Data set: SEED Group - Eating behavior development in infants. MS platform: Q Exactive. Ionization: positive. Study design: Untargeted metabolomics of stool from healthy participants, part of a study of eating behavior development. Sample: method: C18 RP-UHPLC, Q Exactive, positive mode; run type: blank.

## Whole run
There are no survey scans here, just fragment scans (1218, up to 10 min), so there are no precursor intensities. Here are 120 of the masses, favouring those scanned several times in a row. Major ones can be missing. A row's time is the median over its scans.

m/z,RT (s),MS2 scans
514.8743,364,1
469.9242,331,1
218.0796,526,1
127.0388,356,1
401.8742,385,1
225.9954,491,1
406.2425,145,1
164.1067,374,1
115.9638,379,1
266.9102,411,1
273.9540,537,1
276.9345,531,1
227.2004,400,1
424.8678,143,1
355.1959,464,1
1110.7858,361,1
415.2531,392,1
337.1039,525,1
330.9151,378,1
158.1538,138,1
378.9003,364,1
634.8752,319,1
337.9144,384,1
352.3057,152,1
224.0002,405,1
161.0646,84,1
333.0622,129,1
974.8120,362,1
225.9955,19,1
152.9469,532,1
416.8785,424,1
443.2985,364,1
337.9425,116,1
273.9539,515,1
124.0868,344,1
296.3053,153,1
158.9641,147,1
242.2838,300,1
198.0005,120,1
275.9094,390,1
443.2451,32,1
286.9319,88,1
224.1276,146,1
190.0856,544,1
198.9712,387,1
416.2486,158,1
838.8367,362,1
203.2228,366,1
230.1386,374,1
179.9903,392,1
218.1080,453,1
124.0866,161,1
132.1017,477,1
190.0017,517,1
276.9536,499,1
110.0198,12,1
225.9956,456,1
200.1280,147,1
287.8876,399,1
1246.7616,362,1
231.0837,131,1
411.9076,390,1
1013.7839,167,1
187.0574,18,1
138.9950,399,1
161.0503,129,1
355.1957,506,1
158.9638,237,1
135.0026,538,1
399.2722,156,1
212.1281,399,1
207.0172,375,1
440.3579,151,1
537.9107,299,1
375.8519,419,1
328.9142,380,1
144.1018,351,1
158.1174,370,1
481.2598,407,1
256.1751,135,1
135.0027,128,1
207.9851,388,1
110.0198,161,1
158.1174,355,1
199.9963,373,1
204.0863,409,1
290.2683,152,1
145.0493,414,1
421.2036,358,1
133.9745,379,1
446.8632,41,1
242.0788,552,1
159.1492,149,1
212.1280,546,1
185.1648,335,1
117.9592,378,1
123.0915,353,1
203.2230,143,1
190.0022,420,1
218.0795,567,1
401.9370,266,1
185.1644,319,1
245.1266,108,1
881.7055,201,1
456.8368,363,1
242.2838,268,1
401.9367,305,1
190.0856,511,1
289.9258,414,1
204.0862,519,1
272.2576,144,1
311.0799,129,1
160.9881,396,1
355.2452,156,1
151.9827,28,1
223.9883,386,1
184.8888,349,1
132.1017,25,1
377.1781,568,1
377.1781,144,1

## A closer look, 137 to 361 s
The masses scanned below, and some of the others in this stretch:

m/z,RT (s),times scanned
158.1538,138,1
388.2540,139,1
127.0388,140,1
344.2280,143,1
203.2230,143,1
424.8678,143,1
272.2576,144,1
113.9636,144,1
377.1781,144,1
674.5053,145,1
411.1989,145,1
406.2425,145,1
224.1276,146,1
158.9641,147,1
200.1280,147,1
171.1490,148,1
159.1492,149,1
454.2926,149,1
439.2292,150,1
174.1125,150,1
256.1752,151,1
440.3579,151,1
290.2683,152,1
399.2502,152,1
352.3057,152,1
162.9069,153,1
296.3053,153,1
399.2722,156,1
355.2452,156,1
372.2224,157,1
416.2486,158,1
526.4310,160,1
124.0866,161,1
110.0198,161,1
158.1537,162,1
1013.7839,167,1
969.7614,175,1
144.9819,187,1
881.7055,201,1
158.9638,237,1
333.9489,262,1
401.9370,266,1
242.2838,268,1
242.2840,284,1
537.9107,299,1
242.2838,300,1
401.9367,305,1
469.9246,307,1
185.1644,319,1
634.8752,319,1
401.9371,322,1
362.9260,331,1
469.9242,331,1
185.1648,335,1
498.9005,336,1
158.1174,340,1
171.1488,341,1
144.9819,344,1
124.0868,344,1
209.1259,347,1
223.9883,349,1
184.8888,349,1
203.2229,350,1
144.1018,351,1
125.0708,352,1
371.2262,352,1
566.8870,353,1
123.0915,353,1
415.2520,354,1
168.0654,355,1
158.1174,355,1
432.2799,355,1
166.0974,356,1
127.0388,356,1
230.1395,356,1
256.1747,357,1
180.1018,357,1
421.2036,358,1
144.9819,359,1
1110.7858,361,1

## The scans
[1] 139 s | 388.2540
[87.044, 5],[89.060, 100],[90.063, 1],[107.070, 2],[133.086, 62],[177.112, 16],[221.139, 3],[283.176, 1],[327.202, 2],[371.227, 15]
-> Octaethylene glycol, OCCOCCOCCOCCOCCOCCOCCOCCO; C16H34O9, [M+NH4]+. No standard was run. Confidence 0.91.
Candidates for C16H34O9 [M+NH4]+, with the chance of each:
  Octaethylene glycol, OCCOCCOCCOCCOCCOCCOCCOCCO 91%
  none of these 9%
Peaks:
  371.227 C16H35O9+
  177.112 C8H17O4+ from *CCOCCOCCOCCO
  133.086 C6H13O3+ from *CCOCCOCCO
  89.060 C4H9O2+ from *CCOCCO
  87.044 C4H7O2+

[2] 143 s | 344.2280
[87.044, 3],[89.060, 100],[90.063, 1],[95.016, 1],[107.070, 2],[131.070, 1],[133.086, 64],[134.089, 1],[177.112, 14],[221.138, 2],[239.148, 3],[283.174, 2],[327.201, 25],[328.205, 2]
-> heptaethylene glycol, OCCOCCOCCOCCOCCOCCOCCO; C14H30O8, [M+NH4]+. No standard was run. Confidence 0.96.
Candidates for C14H30O8 [M+NH4]+, with the chance of each:
  heptaethylene glycol, OCCOCCOCCOCCOCCOCCOCCO 96%
  none of these 4%
Peaks:
  327.201 C14H31O8+
  177.112 C8H17O4+ from *CCOCCOCCOCCO
  133.086 C6H13O3+ from *CCOCCOCCO
  89.060 C4H9O2+ from *CCOCCO

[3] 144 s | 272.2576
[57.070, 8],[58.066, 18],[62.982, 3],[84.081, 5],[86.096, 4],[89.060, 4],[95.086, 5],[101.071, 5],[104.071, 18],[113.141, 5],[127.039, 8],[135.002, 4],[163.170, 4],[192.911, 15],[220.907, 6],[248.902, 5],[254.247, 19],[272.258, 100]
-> Ion C16H34NO2+, likely [M+H]+ of C16H33NO2; structure open. Confidence 0.87.
Candidates, with the chance of each:
  2-(Dodecyldimethylammonio)acetate, CCCCCCCCCCCC[N+](C)(C)CC(=O)[O-] as [M+H]+ 36%
  Dodecyl methacrylate, C=C(C)C(=O)OCCCCCCCCCCCC as [M+NH4]+ 7%
  3-dehydrohexadecasphinganine, CCCCCCCCCCCCCC(=O)C(N)CO as [M+H]+ 6%
  none of these 51%
Peaks:
  272.258 precursor
  254.247 C16H32NO+
  104.071 C4H10NO2+
  95.086 C7H11+
  86.096 C5H12N+
  84.081 C5H10N+
  58.066 C3H8N+
  57.070 C4H9+

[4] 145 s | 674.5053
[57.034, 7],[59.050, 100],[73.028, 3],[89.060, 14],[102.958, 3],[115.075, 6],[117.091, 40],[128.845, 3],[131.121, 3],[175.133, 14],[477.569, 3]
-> PPG (11), CC(O)COC(C)COC(C)COC(C)COC(C)COC(C)COC(C)COC(C)COC(C)COC(C)COC(C)CO; C33H68O12, [M+NH4]+. No standard was run. Confidence 0.92.
Candidates for C33H68O12 [M+NH4]+, with the chance of each:
  PPG (11), CC(O)COC(C)COC(C)COC(C)COC(C)COC(C)COC(C)COC(C)COC(C)COC(C)COC(C)CO 92%
  none of these 8%
Peaks:
  175.133 C9H19O3+
  117.091 C6H13O2+
  115.075 C6H11O2+
  89.060 C4H9O2+ from *COC(C)CO
  59.050 C3H7O+
  57.034 C3H5O+

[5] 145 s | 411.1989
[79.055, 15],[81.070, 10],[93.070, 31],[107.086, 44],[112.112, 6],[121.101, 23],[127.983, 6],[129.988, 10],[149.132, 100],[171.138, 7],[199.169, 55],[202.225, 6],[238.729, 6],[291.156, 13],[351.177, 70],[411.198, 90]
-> Ion C19H32NaO8+, likely [M+Na]+ of C19H32O8; structure open. Confidence 0.94.
Peaks:
  411.198 precursor
  351.177 C17H28NaO6+
  291.156 C15H24NaO4+
  199.169 C12H23O2+
  171.138 C10H19O2+
  149.132 C11H17+
  121.101 C9H13+
  107.086 C8H11+
  93.070 C7H9+
  81.070 C6H9+
  79.055 C6H7+

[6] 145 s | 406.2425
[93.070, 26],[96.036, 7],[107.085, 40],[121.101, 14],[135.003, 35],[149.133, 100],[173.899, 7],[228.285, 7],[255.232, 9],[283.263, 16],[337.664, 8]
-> Appears at about the same time as scan 5, and together they fit one molecule, C19H32O8, as [M+Na]+ there and [M+NH4]+ here. So this ion is probably C19H36NO8+.
Peaks:
  255.232 C16H31O2+
  149.133 C11H17+
  121.101 C9H13+
  107.085 C8H11+
  93.070 C7H9+

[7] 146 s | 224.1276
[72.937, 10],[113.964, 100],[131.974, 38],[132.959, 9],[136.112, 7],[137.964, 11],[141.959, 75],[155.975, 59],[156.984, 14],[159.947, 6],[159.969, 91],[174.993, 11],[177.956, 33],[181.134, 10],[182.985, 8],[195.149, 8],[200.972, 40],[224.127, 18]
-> Ion formula C12H18NO3+; adduct and structure open. This scan alone may not settle the call. Much of the strong signal is not assigned to this ion.

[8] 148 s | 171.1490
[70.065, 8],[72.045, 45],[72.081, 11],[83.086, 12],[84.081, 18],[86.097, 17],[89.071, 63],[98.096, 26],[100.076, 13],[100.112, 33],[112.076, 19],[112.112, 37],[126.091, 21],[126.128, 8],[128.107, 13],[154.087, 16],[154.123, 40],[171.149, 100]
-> Ion C9H19N2O+, likely [M+H]+ of C9H18N2O; structure open. Confidence 0.91.
Peaks:
  171.149 precursor
  154.123 C9H16NO+
  128.107 C7H14NO+
  126.128 C8H16N+
  126.091 C7H12NO+
  112.112 C7H14N+
  112.076 C6H10NO+
  100.112 C6H14N+
  100.076 C5H10NO+
  98.096 C6H12N+
  89.071 C3H9N2O+
  86.097 C5H12N+
  84.081 C5H10N+
  83.086 C6H11+
  72.081 C4H10N+
  72.045 C3H6NO+
  70.065 C4H8N+

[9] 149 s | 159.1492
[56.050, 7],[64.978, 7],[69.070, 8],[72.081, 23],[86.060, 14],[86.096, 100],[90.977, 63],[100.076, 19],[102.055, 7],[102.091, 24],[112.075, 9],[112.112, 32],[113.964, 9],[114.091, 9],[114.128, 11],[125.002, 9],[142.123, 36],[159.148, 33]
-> Ion C8H19N2O+, likely [M+H]+ of C8H18N2O; structure open. Confidence 0.92. Class: Carboxylic acids and derivatives.
Peaks:
  159.148 precursor
  142.123 C8H16NO+
  114.128 C7H16N+
  114.091 C6H12NO+
  112.112 C7H14N+
  102.091 C5H12NO+
  100.076 C5H10NO+
  86.096 C5H12N+
  86.060 C4H8NO+
  72.081 C4H10N+
  69.070 C5H9+
  56.050 C3H6N+

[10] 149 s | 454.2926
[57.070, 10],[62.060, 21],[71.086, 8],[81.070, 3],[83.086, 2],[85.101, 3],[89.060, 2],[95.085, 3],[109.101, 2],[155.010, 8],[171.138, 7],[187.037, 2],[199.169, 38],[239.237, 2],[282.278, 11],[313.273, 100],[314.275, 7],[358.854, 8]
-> Lipid: LPE 16:0 (C21H44NO7P, [M+H]+).
Peaks:
  313.273 C19H37O3+
  282.278 C18H36NO+
  199.169 C12H23O2+
  171.138 C10H19O2+
  155.010 C3H8O5P+
  71.086 C5H11+
  62.060 C2H8NO+
  57.070 C4H9+

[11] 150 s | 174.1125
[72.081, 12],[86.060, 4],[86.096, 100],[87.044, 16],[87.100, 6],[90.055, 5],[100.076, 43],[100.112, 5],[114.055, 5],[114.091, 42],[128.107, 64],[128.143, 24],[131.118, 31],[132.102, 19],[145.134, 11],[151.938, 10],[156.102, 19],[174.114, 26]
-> Ion C8H16NO3+, likely [M+H]+ of C8H15NO3; structure open. Confidence 0.99.
Candidates for C8H15NO3 [M+H]+, with the chance of each:
  N-acetyl-l-leucine, CC(=O)NC(CC(C)C)C(=O)O 30%
  N-Acetyl-allo-isoleucine, CCC(C)C(NC(C)=O)C(=O)O 7%
  N-acetyl-d-norleucine, CCCCC(NC(C)=O)C(=O)O 4%
  none of these 59%
Peaks:
  174.114 precursor
  156.102 C8H14NO2+
  132.102 C6H14NO2+
  128.107 C7H14NO+
  114.091 C6H12NO+
  114.055 C5H8NO2+
  100.112 C6H14N+
  100.076 C5H10NO+
  90.055 C3H8NO2+
  87.044 C4H7O2+
  86.096 C5H12N+
  86.060 C4H8NO+
  72.081 C4H10N+

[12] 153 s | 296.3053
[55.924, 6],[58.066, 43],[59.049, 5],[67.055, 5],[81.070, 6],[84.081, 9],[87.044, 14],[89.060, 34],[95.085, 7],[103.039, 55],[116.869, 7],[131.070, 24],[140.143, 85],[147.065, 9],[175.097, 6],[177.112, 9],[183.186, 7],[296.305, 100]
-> Low-mass fragments fit 140.143 C9H18N+, 95.085 C7H11+, 89.060 C4H9O2+, 87.044 C4H7O2+, 84.081 C5H10N+, 81.070 C6H9+, 67.055 C5H7+, 59.049 C3H7O+, 58.066 C3H8N+. Often a marker: 89.060 (polyethylene glycol unit); isomers are possible. No confident formula. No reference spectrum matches.

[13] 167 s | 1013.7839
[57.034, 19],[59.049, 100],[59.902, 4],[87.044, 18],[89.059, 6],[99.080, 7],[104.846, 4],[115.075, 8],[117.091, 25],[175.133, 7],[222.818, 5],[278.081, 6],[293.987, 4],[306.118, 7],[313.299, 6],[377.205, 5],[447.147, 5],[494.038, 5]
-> Low-mass fragments fit 89.059 C4H9O2+, 87.044 C4H7O2+, 59.049 C3H7O+, 57.034 C3H5O+. No confident formula. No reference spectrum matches.

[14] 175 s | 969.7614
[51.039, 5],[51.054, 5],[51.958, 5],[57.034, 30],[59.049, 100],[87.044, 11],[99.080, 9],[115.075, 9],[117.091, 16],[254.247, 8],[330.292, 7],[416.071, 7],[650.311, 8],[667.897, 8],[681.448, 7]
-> Low-mass fragments fit 87.044 C4H7O2+, 59.049 C3H7O+, 57.034 C3H5O+. No confident formula. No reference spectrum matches.

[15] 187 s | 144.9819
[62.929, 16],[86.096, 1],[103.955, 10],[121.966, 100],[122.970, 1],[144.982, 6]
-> Reads as inorganic or metal-containing ion. Confidence 0.80.

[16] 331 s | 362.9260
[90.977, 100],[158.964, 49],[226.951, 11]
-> Reads as salt cluster ion. Confidence 0.94.

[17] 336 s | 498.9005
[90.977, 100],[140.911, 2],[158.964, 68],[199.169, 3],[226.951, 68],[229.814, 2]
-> Reads as salt cluster ion. Confidence 0.96.

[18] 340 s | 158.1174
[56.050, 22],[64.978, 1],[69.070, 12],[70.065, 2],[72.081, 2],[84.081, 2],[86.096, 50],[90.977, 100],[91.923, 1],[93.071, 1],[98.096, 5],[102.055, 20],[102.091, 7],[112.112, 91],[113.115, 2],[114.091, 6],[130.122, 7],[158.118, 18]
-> Ion C8H16NO2+, likely [M+H]+ of C8H15NO2; structure open. Confidence 0.90.
Candidates for C8H15NO2 [M+H]+, with the chance of each:
  2-(ethenylamino)-4-methylpentanoic acid, C=CNC(CC(C)C)C(=O)O 7%
  2-methyl-4-(2-methylpropyl)-1,3-oxazolidin-5-one, CC(C)CC1NC(C)OC1=O 7%
  none of these 86%
Peaks:
  158.118 precursor
  130.122 C7H16NO+
  114.091 C6H12NO+
  112.112 C7H14N+
  102.091 C5H12NO+
  102.055 C4H8NO2+
  98.096 C6H12N+
  86.096 C5H12N+
  69.070 C5H9+
  56.050 C3H6N+

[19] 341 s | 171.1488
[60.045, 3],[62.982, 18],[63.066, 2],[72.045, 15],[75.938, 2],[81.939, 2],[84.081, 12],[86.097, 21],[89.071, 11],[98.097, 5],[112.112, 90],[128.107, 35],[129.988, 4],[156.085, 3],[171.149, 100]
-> Ion C9H19N2O+, likely [M+H]+ of C9H18N2O; structure open. Confidence 0.85.
Peaks:
  171.149 precursor
  128.107 C7H14NO+
  112.112 C7H14N+
  98.097 C6H12N+
  89.071 C3H9N2O+
  86.097 C5H12N+
  84.081 C5H10N+
  72.045 C3H6NO+

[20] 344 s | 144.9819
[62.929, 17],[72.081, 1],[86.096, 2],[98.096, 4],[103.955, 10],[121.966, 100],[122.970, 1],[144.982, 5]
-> Reads as inorganic or metal-containing ion. Confidence 0.80.

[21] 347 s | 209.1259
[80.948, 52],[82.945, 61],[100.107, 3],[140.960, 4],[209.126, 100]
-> Ion formula C9H18N2NaO2+; adduct and structure open. This ion alone may not settle the call. Much of the strong signal is not assigned to this ion.

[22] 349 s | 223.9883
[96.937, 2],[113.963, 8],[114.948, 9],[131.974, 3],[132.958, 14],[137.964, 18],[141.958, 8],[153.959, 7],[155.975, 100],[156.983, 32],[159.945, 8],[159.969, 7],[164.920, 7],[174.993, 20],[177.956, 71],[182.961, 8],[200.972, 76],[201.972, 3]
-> Reads as inorganic or metal-containing ion. Confidence 0.80.

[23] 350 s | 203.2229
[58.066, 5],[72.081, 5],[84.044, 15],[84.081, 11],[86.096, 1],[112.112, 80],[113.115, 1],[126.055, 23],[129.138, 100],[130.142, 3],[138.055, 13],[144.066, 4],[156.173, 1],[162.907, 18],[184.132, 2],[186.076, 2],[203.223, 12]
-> [M+H]+ of C10H26N4; best candidate, uncertain: Spermine, NCCCNCCCCNCCCN.

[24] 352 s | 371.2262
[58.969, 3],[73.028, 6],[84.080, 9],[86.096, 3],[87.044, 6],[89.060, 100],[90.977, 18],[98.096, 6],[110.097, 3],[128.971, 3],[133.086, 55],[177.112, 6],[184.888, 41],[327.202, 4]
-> Likely Octaethylene glycol, OCCOCCOCCOCCOCCOCCOCCOCCO (C16H34O9, [M+H]+). Confidence 0.87. Class: Organooxygen compounds.
Candidates for C16H34O9 [M+H]+, with the chance of each:
  Octaethylene glycol, OCCOCCOCCOCCOCCOCCOCCOCCO 87%
  none of these 13%
Peaks:
  177.112 C8H17O4+ from *CCOCCOCCOCCO
  133.086 C6H13O3+ from *CCOCCOCCO
  89.060 C4H9O2+ from *CCOCCO
  87.044 C4H7O2+
  73.028 C3H5O2+

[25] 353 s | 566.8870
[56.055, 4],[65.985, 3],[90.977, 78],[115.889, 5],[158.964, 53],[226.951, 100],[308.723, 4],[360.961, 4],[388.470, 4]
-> Reads as salt cluster ion. Confidence 0.80.

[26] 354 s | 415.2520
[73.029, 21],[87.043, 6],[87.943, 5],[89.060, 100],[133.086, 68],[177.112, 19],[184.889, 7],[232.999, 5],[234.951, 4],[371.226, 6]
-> Likely Nonaethylene glycol, OCCOCCOCCOCCOCCOCCOCCOCCOCCO (C18H38O10, [M+H]+). This scan alone may not settle the call. Confidence 0.78.
Candidates for C18H38O10 [M+H]+, with the chance of each:
  Nonaethylene glycol, OCCOCCOCCOCCOCCOCCOCCOCCOCCO 78%
  none of these 22%
Peaks:
  371.226 C16H35O9+
  177.112 C8H17O4+ from *CCOCCOCCOCCO
  133.086 C6H13O3+ from *CCOCCOCCO
  89.060 C4H9O2+ from *CCOCCO
  87.043 C4H7O2+
  73.029 C3H5O2+

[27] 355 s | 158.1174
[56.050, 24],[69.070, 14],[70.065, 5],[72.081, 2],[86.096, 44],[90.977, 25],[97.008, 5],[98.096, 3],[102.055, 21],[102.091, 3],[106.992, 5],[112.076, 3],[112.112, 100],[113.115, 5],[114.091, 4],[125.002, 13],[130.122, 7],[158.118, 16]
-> Ion C8H16NO2+, likely [M+H]+ of C8H15NO2; structure open. Confidence 0.89. Class: Carboxylic acids and derivatives.
Candidates for C8H15NO2 [M+H]+, with the chance of each:
  2-(ethenylamino)-4-methylpentanoic acid, C=CNC(CC(C)C)C(=O)O 7%
  2-methyl-4-(2-methylpropyl)-1,3-oxazolidin-5-one, CC(C)CC1NC(C)OC1=O 7%
  none of these 86%
Peaks:
  158.118 precursor
  130.122 C7H16NO+
  114.091 C6H12NO+
  112.112 C7H14N+
  102.055 C4H8NO2+
  86.096 C5H12N+
  70.065 C4H8N+
  69.070 C5H9+
  56.050 C3H6N+

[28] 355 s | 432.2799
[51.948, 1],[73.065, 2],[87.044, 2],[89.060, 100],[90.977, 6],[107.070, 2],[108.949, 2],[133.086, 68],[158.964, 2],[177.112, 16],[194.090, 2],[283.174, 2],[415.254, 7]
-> Likely Nonaethylene glycol, OCCOCCOCCOCCOCCOCCOCCOCCOCCO (C18H38O10, [M+NH4]+). Confidence 0.87. Class: Organooxygen compounds.
Candidates for C18H38O10 [M+NH4]+, with the chance of each:
  Nonaethylene glycol, OCCOCCOCCOCCOCCOCCOCCOCCOCCO 87%
  none of these 13%
Peaks:
  415.254 C18H39O10+
  177.112 C8H17O4+ from *CCOCCOCCOCCO
  133.086 C6H13O3+ from *CCOCCOCCO
  89.060 C4H9O2+ from *CCOCCO

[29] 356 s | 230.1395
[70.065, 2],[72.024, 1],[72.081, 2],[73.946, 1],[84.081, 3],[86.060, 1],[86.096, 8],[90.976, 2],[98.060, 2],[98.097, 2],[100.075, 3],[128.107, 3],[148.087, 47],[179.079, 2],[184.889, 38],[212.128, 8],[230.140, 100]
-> Ion C12H16N5+, likely [M+H]+ of C12H15N5; structure open. This scan alone may not settle the call. Confidence 0.88.
Peaks:
  230.140 precursor
  148.087 C8H10N3+
  98.097 C6H12N+
  86.096 C5H12N+
  84.081 C5H10N+
  72.081 C4H10N+
  70.065 C4H8N+

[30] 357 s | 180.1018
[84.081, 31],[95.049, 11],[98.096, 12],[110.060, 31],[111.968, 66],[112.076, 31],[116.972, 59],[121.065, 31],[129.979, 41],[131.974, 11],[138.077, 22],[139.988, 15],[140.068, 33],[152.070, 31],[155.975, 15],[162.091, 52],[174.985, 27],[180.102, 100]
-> Ion C10H14NO2+, likely [M+H]+ of C10H13NO2; structure open.

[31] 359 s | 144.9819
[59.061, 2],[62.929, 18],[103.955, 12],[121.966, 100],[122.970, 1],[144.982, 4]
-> Reads as inorganic or metal-containing ion. Confidence 0.80.

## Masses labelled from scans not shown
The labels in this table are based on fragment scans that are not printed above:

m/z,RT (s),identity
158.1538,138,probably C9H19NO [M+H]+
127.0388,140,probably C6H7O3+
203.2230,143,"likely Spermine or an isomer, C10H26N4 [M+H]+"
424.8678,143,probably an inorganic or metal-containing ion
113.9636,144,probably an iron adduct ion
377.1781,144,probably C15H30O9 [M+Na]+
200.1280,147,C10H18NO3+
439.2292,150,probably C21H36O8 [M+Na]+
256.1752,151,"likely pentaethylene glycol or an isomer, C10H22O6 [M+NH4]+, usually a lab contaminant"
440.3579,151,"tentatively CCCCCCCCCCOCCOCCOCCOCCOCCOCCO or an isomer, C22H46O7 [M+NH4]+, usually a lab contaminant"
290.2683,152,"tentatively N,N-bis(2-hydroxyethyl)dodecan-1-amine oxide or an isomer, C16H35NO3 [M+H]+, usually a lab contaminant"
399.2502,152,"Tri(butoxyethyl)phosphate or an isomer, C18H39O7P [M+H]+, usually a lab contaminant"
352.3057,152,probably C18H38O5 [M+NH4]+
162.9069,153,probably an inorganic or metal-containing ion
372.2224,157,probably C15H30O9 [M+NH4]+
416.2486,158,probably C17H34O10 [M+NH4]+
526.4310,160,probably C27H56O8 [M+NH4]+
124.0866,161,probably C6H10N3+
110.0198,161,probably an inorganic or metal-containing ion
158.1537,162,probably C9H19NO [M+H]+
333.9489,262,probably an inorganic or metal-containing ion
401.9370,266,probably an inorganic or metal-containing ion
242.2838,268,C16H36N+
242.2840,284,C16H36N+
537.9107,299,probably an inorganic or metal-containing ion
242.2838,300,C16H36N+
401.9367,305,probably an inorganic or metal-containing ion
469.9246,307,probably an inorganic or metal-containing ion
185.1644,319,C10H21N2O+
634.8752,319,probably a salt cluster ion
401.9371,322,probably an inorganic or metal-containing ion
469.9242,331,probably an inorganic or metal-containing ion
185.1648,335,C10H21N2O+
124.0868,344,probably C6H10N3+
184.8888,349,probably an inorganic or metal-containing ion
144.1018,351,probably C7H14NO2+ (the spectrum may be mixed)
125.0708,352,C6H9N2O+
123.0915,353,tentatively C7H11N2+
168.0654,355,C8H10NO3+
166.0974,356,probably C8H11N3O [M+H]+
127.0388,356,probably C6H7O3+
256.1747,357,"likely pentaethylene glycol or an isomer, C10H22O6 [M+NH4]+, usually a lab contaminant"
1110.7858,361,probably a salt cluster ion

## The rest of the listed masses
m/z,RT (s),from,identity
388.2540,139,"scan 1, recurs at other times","Octaethylene glycol, C16H34O9 [M+NH4]+, usually a lab contaminant (perhaps background, or a peak's tail)"
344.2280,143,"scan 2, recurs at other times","heptaethylene glycol, C14H30O8 [M+NH4]+, usually a lab contaminant (perhaps background, or a peak's tail)"
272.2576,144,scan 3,probably C16H33NO2 [M+H]+
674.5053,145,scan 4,"PPG (11), C33H68O12 [M+NH4]+, usually a lab contaminant"
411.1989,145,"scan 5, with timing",probably [M+Na]+ of the molecule that gives 406.2425 (C19H32O8)
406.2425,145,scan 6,probably C19H32O8 [M+NH4]+
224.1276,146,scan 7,probably C12H18NO3+ (the spectrum may be mixed)
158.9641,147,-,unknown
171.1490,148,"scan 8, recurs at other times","probably C9H18N2O [M+H]+ (perhaps background, or a peak's tail)"
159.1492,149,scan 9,probably C8H18N2O [M+H]+
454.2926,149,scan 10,"LPE 16:0, C21H44NO7P [M+H]+"
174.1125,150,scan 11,probably C8H15NO3 [M+H]+
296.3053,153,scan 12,unknown
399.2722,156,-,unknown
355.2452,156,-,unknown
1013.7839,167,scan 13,unknown
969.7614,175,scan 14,unknown
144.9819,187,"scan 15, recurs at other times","probably an inorganic or metal-containing ion (perhaps background, or a peak's tail)"
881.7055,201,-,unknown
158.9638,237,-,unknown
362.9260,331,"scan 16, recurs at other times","probably a salt cluster ion (perhaps background, or a peak's tail)"
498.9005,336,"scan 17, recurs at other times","probably a salt cluster ion (perhaps background, or a peak's tail)"
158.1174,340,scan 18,probably C8H15NO2 [M+H]+
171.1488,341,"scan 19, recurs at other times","probably C9H18N2O [M+H]+ (perhaps background, or a peak's tail)"
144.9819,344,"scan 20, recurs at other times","probably an inorganic or metal-containing ion (perhaps background, or a peak's tail)"
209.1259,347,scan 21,probably C9H18N2NaO2+ (the spectrum may be mixed)
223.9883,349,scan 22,probably an inorganic or metal-containing ion
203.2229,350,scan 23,"tentatively Spermine, C10H26N4 [M+H]+"
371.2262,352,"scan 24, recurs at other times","likely Octaethylene glycol, C16H34O9 [M+H]+, usually a lab contaminant (perhaps background, or a peak's tail)"
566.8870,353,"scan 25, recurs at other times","probably a salt cluster ion (perhaps background, or a peak's tail)"
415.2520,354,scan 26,"likely Nonaethylene glycol, C18H38O10 [M+H]+, usually a lab contaminant"
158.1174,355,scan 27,probably C8H15NO2 [M+H]+
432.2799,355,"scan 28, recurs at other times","likely Nonaethylene glycol, C18H38O10 [M+NH4]+, usually a lab contaminant (perhaps background, or a peak's tail)"
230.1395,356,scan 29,probably C12H15N5 [M+H]+
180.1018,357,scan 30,probably C10H13NO2 [M+H]+
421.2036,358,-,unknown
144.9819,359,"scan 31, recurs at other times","probably an inorganic or metal-containing ion (perhaps background, or a peak's tail)"

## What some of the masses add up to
- At 145 s, 2 masses probably come from one molecule, C19H32O8: 406.2425 [M+NH4]+ and 411.1989 [M+Na]+.